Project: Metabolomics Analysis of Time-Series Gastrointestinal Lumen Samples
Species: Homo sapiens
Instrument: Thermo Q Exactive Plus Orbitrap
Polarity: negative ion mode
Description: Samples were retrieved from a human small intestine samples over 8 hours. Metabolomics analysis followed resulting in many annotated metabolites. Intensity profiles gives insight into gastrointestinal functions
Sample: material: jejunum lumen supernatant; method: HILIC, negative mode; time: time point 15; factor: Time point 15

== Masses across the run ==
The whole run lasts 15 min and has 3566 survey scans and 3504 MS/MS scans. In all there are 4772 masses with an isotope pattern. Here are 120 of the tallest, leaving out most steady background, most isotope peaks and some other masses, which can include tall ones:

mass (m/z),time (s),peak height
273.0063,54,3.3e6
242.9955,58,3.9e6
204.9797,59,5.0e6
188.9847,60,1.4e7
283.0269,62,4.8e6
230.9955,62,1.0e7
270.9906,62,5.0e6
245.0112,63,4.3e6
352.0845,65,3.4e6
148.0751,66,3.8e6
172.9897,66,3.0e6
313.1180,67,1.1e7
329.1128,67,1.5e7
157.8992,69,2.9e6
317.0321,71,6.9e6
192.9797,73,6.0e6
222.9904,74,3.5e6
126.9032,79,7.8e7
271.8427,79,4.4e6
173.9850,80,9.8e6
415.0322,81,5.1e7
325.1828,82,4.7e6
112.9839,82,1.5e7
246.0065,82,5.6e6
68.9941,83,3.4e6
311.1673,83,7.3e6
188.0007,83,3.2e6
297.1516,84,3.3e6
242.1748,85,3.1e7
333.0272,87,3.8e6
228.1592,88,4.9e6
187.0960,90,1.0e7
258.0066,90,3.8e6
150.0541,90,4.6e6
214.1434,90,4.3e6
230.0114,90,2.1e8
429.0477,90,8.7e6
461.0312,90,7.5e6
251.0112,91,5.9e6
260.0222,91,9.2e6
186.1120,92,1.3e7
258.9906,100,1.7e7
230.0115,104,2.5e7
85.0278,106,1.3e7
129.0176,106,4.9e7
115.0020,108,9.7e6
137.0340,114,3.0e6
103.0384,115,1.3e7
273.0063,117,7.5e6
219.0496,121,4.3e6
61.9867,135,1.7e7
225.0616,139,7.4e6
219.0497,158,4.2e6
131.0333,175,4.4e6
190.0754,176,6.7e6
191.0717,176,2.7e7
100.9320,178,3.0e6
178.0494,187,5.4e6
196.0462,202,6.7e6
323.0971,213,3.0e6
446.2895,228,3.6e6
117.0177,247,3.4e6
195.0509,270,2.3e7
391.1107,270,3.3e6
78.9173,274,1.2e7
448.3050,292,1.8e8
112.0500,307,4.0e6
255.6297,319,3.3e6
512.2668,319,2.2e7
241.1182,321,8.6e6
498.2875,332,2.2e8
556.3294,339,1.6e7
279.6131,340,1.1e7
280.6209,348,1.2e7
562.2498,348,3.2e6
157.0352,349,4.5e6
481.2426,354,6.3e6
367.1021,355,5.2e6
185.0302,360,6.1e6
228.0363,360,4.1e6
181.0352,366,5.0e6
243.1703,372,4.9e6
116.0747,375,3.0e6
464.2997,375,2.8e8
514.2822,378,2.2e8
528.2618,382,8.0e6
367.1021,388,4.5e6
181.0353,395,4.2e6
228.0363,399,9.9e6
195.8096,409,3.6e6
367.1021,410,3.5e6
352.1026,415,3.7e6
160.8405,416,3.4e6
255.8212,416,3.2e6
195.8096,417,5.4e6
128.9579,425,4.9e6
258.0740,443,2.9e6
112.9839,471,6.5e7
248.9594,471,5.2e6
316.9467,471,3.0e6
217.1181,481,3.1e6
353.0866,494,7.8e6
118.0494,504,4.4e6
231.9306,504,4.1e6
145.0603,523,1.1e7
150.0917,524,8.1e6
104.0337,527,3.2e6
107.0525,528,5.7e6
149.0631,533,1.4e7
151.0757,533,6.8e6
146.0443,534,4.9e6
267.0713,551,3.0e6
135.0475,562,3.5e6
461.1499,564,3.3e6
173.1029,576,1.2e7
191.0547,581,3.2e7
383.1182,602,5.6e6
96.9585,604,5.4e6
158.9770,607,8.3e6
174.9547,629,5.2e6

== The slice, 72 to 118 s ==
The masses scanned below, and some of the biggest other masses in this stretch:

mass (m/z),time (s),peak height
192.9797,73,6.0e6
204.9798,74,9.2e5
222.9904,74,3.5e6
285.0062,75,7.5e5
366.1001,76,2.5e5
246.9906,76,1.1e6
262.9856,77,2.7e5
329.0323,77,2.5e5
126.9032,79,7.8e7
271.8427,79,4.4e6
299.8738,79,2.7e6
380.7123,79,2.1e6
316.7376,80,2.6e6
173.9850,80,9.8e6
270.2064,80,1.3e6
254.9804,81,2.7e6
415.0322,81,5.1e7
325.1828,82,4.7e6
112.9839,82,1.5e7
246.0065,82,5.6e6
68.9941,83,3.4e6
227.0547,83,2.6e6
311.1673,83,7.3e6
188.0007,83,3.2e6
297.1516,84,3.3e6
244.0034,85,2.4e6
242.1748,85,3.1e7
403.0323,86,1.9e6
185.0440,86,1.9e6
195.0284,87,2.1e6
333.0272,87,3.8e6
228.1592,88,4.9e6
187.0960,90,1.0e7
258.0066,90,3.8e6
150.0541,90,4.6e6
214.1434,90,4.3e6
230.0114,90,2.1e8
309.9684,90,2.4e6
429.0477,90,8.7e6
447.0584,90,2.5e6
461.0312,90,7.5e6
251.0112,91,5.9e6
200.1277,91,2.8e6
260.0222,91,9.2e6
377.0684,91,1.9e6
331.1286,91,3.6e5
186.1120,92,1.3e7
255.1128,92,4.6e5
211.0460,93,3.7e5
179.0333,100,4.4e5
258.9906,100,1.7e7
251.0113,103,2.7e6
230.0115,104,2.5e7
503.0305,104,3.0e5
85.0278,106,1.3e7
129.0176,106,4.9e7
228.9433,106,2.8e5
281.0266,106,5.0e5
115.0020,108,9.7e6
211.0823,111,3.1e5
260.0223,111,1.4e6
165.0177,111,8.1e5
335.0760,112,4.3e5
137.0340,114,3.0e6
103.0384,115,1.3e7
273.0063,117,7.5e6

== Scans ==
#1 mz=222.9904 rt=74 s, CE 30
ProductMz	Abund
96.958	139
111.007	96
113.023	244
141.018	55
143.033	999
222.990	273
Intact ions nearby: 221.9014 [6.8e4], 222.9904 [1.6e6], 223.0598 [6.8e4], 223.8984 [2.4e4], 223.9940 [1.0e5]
Best ion formula, uncertain: C6H7O7S-. Confidence 0.64.
Annotated peaks: 222.990 precursor; 143.033 C6H7O4-; 141.018 C6H5O4-; 113.023 C5H5O3-; 111.007 C5H3O3-; 96.958 HO4S-

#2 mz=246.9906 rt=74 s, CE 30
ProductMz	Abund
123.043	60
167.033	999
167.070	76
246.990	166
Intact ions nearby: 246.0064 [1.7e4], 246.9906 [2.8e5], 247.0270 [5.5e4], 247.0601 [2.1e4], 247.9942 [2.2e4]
C8H7O7S-; most likely C8H8O7S as [M-H]-. No structure assigned. Confidence 0.99.
Annotated peaks: 246.990 precursor; 167.033 C8H7O4-; 123.043 C7H7O2-
Candidates for C8H8O7S [M-H]-, with the chance of each: 2-[4-hydroxy-3-(sulfooxy)phenyl]acetic acid, O=C(O)Cc1ccc(O)c(OS(=O)(=O)O)c1, p=12%; vanillic acid sulfateacid lactone, COc1cc(C(=O)O)ccc1OS(=O)(=O)O, p=7%; 4-methoxy-3-(sulfooxy)benzoic acid, COc1ccc(C(=O)O)cc1OS(=O)(=O)O, p=5%; other, p=76%

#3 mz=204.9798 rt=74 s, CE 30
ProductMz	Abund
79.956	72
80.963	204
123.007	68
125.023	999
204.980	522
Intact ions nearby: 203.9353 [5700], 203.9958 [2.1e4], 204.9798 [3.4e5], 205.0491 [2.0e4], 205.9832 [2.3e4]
C6H5O6S-; most likely C6H6O6S as [M-H]-. No structure assigned. Confidence 0.98. Class: Organic sulfuric acids and derivatives.
Annotated peaks: 204.980 precursor; 125.023 C6H5O3-; 80.963 HO3S-
Candidates for C6H6O6S [M-H]-, with the chance of each: Pyrogallol-2-O-sulfate, O=S(=O)(O)Oc1c(O)cccc1O, p=6%; 4-hydroxycatechol sulfate, O=S(=O)(O)Oc1cc(O)ccc1O, p=6%; Pyrogallol-1-O-sulphate, O=S(=O)(O)Oc1cccc(O)c1O, p=4%; (3,4-dihydroxyphenyl) hydrogen sulfate, O=S(=O)(O)Oc1ccc(O)c(O)c1 (in silico), p=4%; other, p=80%

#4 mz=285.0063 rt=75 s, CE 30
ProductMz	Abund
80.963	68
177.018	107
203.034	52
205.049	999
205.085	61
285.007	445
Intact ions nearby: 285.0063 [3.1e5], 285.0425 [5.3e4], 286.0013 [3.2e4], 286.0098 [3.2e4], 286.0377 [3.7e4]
C11H9O7S-; most likely C11H10O7S as [M-H]-. No structure assigned. Confidence 0.98.
Annotated peaks: 285.007 precursor; 205.049 C11H9O4-; 203.034 C11H7O4-; 177.018 C9H5O4-; 80.963 HO3S-

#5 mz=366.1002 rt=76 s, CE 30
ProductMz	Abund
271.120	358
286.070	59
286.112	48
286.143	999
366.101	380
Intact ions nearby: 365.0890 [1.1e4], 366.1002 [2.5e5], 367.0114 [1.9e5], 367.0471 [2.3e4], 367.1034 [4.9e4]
C17H20NO6S-; most likely C17H21NO6S as [M-H]-. No structure assigned. Confidence 0.97.
Annotated peaks: 366.101 precursor; 286.143 C17H20NO3-; 286.070 C15H12NO5-; 271.120 C16H17NO3-•

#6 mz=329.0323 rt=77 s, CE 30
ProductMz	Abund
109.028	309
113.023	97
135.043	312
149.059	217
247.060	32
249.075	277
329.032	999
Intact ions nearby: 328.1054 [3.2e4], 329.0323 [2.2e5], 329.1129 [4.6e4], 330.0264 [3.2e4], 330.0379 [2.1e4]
C13H13O8S-; most likely C13H14O8S as [M-H]-. No structure assigned. Confidence 0.91.
Annotated peaks: 329.032 precursor; 249.075 C13H13O5-; 247.060 C13H11O5-; 149.059 C9H9O2-; 135.043 C8H7O2-; 113.023 C5H5O3-; 109.028 C6H5O2-

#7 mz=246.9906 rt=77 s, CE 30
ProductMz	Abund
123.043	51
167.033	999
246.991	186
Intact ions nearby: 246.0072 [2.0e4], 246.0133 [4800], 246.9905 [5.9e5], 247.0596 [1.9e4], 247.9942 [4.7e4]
C8H7O7S-; most likely C8H8O7S as [M-H]-. No structure assigned. Confidence 0.99.
Annotated peaks: 246.991 precursor; 167.033 C8H7O4-; 123.043 C7H7O2-
Candidates for C8H8O7S [M-H]-, with the chance of each: 2-[4-hydroxy-3-(sulfooxy)phenyl]acetic acid, O=C(O)Cc1ccc(O)c(OS(=O)(=O)O)c1, p=12%; vanillic acid sulfateacid lactone, COc1cc(C(=O)O)ccc1OS(=O)(=O)O, p=7%; 4-methoxy-3-(sulfooxy)benzoic acid, COc1ccc(C(=O)O)cc1OS(=O)(=O)O, p=5%; other, p=76%

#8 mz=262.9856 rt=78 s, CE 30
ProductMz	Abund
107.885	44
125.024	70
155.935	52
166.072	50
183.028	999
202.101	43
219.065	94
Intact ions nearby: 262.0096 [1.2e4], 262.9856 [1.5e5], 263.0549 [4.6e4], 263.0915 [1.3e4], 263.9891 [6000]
Ion formula C8H7O8S-; adduct and structure open. Confidence 0.98.
Annotated peaks: 183.028 C8H7O5-; 125.024 C6H5O3-
Candidates for C8H8O8S [M-H]-, with the chance of each: Methylgallic O-sulfate, COc1c(O)cc(C(=O)O)cc1OS(=O)(=O)O, p=12%; other, p=88%

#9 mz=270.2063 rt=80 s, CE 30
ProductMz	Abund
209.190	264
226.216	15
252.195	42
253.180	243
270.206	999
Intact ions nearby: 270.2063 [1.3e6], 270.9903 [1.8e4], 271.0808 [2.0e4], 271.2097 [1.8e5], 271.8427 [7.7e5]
C15H28NO3-; most likely C15H29NO3 as [M-H]-. No structure assigned. Confidence 0.99.
Annotated peaks: 270.206 precursor; 252.195 C15H26NO2-; 226.216 C14H28NO-; 209.190 C14H25O-
Candidates for C15H29NO3 [M-H]-, with the chance of each: 15-amino-15-oxopentadecanoic acid, NC(=O)CCCCCCCCCCCCCC(=O)O (in silico), p=20%; other, p=80%

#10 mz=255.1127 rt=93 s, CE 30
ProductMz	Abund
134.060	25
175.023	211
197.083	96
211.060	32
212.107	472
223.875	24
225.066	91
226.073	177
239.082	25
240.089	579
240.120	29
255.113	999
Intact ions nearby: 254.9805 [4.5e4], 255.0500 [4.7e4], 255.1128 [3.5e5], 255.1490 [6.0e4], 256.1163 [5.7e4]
C15H15N2O2-; most likely C15H16N2O2 as [M-H]-. No structure assigned. This scan alone may not settle the call. Confidence 0.92.
Annotated peaks: 255.113 precursor; 226.073 C13H10N2O2-•; 225.066 C13H9N2O2-; 212.107 C14H14NO-; 197.083 C13H11NO-•; 134.060 C8H8NO-

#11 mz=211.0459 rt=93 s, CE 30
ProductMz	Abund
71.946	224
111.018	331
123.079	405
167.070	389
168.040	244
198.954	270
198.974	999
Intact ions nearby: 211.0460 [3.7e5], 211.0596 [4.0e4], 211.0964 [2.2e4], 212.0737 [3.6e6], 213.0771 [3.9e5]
Mass differences fit HNCO to 168.040. By mass alone: 111.018 C4H3N2O2-.

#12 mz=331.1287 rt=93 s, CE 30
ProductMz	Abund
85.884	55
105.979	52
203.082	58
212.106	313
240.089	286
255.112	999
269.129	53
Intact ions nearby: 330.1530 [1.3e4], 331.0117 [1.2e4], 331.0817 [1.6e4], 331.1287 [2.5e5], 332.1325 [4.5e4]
Best ion formula, uncertain: C17H19N2O5-. Confidence 0.66.
Annotated peaks: 255.112 C15H15N2O2-; 240.089 C14H12N2O2-•; 212.106 C14H14NO-

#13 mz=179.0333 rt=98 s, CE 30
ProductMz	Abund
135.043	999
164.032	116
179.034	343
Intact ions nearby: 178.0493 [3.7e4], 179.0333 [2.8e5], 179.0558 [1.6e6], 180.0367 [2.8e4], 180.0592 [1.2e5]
C9H7O4-; most likely C9H8O4 as [M-H]-. No structure assigned. Confidence 0.89. The spectrum may be mixed.
Annotated peaks: 179.034 precursor; 135.043 C8H7O2-

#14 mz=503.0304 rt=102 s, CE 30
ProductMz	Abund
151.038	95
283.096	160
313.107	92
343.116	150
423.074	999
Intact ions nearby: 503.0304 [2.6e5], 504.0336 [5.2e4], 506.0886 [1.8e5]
C19H19O12S2-; most likely C19H20O12S2 as [M-H]-. No structure assigned.

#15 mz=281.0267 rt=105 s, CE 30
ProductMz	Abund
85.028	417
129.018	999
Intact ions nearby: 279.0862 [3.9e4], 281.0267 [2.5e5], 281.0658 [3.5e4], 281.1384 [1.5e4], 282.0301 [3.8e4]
Best ion formula, uncertain: C10H10NaO8-. This ion alone may not settle the call. Confidence 0.72.
Annotated peaks: 129.018 C5H5O4-; 85.028 C4H5O2-

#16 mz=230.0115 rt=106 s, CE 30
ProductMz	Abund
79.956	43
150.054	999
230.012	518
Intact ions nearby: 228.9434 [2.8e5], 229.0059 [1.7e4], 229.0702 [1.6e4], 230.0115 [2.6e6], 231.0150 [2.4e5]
C8H9NO5S, seen as [M-H]-; assigned to Paracetamol sulfate, CC(=O)Nc1ccc(OS(=O)(=O)O)cc1. Confidence 0.96.
Annotated peaks: 230.012 precursor; 150.054 C8H8NO2- (piece *Oc1ccc(NC(C)=O)cc1)
Candidates for C8H9NO5S [M-H]-, with the chance of each: Paracetamol sulfate, CC(=O)Nc1ccc(OS(=O)(=O)O)cc1, p=96%; other, p=4%

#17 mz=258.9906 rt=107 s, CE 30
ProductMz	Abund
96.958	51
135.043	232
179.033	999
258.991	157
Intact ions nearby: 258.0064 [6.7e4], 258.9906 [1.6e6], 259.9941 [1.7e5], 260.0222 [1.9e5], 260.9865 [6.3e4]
C9H7O7S-; most likely C9H8O7S as [M-H]-. No structure assigned. Confidence 1.00.
Annotated peaks: 258.991 precursor; 179.033 C9H7O4-; 135.043 C8H7O2-; 96.958 HO4S-

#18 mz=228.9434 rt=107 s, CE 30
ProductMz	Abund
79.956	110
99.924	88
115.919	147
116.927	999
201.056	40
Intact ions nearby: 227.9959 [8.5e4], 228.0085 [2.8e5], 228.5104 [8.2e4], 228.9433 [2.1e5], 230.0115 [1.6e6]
Likely inorganic or metal-containing ion. Confidence 0.80.

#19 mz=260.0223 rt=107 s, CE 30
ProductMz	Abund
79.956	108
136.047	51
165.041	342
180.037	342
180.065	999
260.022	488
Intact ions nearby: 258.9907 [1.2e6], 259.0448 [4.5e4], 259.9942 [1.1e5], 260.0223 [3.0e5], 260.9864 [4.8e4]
C9H10NO6S-; most likely C9H11NO6S as [M-H]-. No structure assigned. Confidence 0.97.
Annotated peaks: 260.022 precursor; 180.065 C9H10NO3-; 165.041 C8H7NO3-•
Candidates for C9H11NO6S [M-H]-, with the chance of each: (4-acetamido-2-methoxyphenyl) hydrogen sulfate, COc1cc(NC(C)=O)ccc1OS(=O)(=O)O, p=33%; other, p=67%

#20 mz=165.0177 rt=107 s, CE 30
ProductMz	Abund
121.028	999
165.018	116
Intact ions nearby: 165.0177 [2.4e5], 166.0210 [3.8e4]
C8H5O4-; most likely C8H6O4 as [M-H]-. No structure assigned. Confidence 0.97.
Annotated peaks: 165.018 precursor; 121.028 C7H5O2-

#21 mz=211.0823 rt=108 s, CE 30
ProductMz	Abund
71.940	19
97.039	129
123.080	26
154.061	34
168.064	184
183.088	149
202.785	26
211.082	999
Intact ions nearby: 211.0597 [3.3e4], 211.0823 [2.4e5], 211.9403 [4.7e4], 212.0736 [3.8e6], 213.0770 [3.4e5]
C8H11N4O3-; most likely C8H12N4O3 as [M-H]-. No structure assigned. Confidence 0.99.
Annotated peaks: 211.082 precursor; 168.064 C6H8N4O2-•; 154.061 C6H8N3O2-; 97.039 C4H5N2O-
Candidates for C8H12N4O3 [M-H]-, with the chance of each: CN(C=O)c1c(N)n(C)c(=O)n(C)c1=O, p=30%; 8-hydroxy-1,3,7-trimethyl-8,9-dihydropurine-2,6-dione, CN1c2c(n(C)c(=O)n(C)c2=O)NC1O, p=4%; other, p=66%

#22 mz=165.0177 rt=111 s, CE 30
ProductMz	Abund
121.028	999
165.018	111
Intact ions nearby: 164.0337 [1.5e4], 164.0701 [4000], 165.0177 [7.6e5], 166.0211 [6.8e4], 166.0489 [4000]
C8H5O4-; most likely C8H6O4 as [M-H]-. No structure assigned. This scan alone may not settle the call. Confidence 0.90.
Annotated peaks: 165.018 precursor; 121.028 C7H5O2-
Candidates for C8H6O4 [M-H]-, with the chance of each: Piperonylic Acid, O=C(O)c1ccc2c(c1)OCO2, p=13%; Terephthalic acid, O=C(O)c1ccc(C(=O)O)cc1, p=7%; other, p=80%

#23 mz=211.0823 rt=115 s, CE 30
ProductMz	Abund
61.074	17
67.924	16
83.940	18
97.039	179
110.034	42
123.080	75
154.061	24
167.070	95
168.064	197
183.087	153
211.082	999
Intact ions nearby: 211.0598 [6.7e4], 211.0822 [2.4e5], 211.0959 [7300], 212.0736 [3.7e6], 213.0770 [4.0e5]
C8H11N4O3-; most likely C8H12N4O3 as [M-H]-. No structure assigned. Confidence 0.97.
Annotated peaks: 211.082 precursor; 183.087 C7H11N4O2-; 168.064 C6H8N4O2-•; 154.061 C6H8N3O2-; 123.080 C6H9N3-•; 110.034 C4H4N3O-; 97.039 C4H5N2O-
Candidates for C8H12N4O3 [M-H]-, with the chance of each: CN(C=O)c1c(N)n(C)c(=O)n(C)c1=O, p=30%; 8-hydroxy-1,3,7-trimethyl-8,9-dihydropurine-2,6-dione, CN1c2c(n(C)c(=O)n(C)c2=O)NC1O, p=4%; other, p=66%

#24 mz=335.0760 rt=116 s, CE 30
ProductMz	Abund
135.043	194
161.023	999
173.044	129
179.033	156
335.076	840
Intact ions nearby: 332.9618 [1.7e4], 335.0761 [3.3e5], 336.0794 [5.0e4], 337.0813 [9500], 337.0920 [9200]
Formula C16H16O8, ion [M-H]-. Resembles Dattelic acid (O=C(C=Cc1ccc(O)c(O)c1)OC1CC(C(=O)O)=CC(O)C1O) but not peak for peak; possibly an isomer. Class: Cinnamic acids and derivatives.
Annotated peaks: 335.076 precursor; 179.033 C9H7O4-; 173.044 C7H9O5-; 161.023 C9H5O3-; 135.043 C8H7O2-

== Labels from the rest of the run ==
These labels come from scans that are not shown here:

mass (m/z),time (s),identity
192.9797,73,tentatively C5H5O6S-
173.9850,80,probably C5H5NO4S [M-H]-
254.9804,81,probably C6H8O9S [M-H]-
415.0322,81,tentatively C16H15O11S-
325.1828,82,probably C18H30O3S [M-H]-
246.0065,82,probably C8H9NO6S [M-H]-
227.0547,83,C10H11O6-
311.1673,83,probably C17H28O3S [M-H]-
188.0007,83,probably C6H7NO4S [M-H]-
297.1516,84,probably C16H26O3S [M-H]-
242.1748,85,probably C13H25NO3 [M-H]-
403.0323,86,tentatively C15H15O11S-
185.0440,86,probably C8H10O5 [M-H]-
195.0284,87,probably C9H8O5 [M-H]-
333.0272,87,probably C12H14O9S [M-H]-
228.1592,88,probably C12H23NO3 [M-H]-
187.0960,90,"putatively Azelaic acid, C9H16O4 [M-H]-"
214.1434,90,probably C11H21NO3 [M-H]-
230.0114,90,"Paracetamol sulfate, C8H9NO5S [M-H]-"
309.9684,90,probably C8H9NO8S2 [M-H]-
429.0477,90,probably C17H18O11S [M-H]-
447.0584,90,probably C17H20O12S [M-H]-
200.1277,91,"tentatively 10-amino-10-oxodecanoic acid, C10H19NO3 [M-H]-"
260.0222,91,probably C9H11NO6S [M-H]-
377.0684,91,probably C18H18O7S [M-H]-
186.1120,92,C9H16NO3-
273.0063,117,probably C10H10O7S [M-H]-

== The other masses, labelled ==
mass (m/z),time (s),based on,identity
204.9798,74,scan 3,probably C6H6O6S [M-H]-
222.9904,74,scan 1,tentatively C6H7O7S-
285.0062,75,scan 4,probably C11H10O7S [M-H]-
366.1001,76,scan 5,probably C17H21NO6S [M-H]-
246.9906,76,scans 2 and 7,probably C8H8O7S [M-H]-
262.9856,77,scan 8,C8H7O8S-
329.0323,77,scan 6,probably C13H14O8S [M-H]-
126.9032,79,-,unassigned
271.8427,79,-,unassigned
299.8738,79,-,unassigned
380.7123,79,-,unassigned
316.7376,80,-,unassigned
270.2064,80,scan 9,probably C15H29NO3 [M-H]-
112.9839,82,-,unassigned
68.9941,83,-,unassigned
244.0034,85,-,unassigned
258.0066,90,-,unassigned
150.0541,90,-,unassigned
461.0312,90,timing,probably [2M-H]- of the molecule that gives 230.0114 (Paracetamol sulfate)
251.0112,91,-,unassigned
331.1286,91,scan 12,tentatively C17H19N2O5-
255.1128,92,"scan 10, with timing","C15H15N2O2-, probably an in-source fragment of the molecule that gives 331.1286 (tentatively C17H19N2O5-)"
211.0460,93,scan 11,unassigned
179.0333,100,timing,probably an in-source fragment of the molecule that gives 258.9906 (C9H8O7S)
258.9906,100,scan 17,probably C9H8O7S [M-H]-
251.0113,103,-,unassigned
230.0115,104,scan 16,"Paracetamol sulfate, C8H9NO5S [M-H]-"
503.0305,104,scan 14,probably C19H20O12S2 [M-H]-
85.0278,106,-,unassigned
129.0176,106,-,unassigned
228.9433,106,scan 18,probably an inorganic or metal-containing ion
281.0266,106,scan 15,tentatively C10H10NaO8-
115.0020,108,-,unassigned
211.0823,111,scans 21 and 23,probably C8H12N4O3 [M-H]-
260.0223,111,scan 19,probably C9H11NO6S [M-H]-
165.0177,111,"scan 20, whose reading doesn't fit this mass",unassigned
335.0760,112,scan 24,"tentatively Dattelic acid or an isomer, C16H16O8 [M-H]-"
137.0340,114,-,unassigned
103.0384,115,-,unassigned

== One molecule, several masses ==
- At 90 s, 2 masses probably come from one molecule, Paracetamol sulfate (C8H9NO5S): 230.0114 [M-H]- and 461.0312 [2M-H]-.
- At 100 s, 2 masses probably come from one molecule, C9H8O7S: 258.9906 [M-H]- and 179.0333 fragment.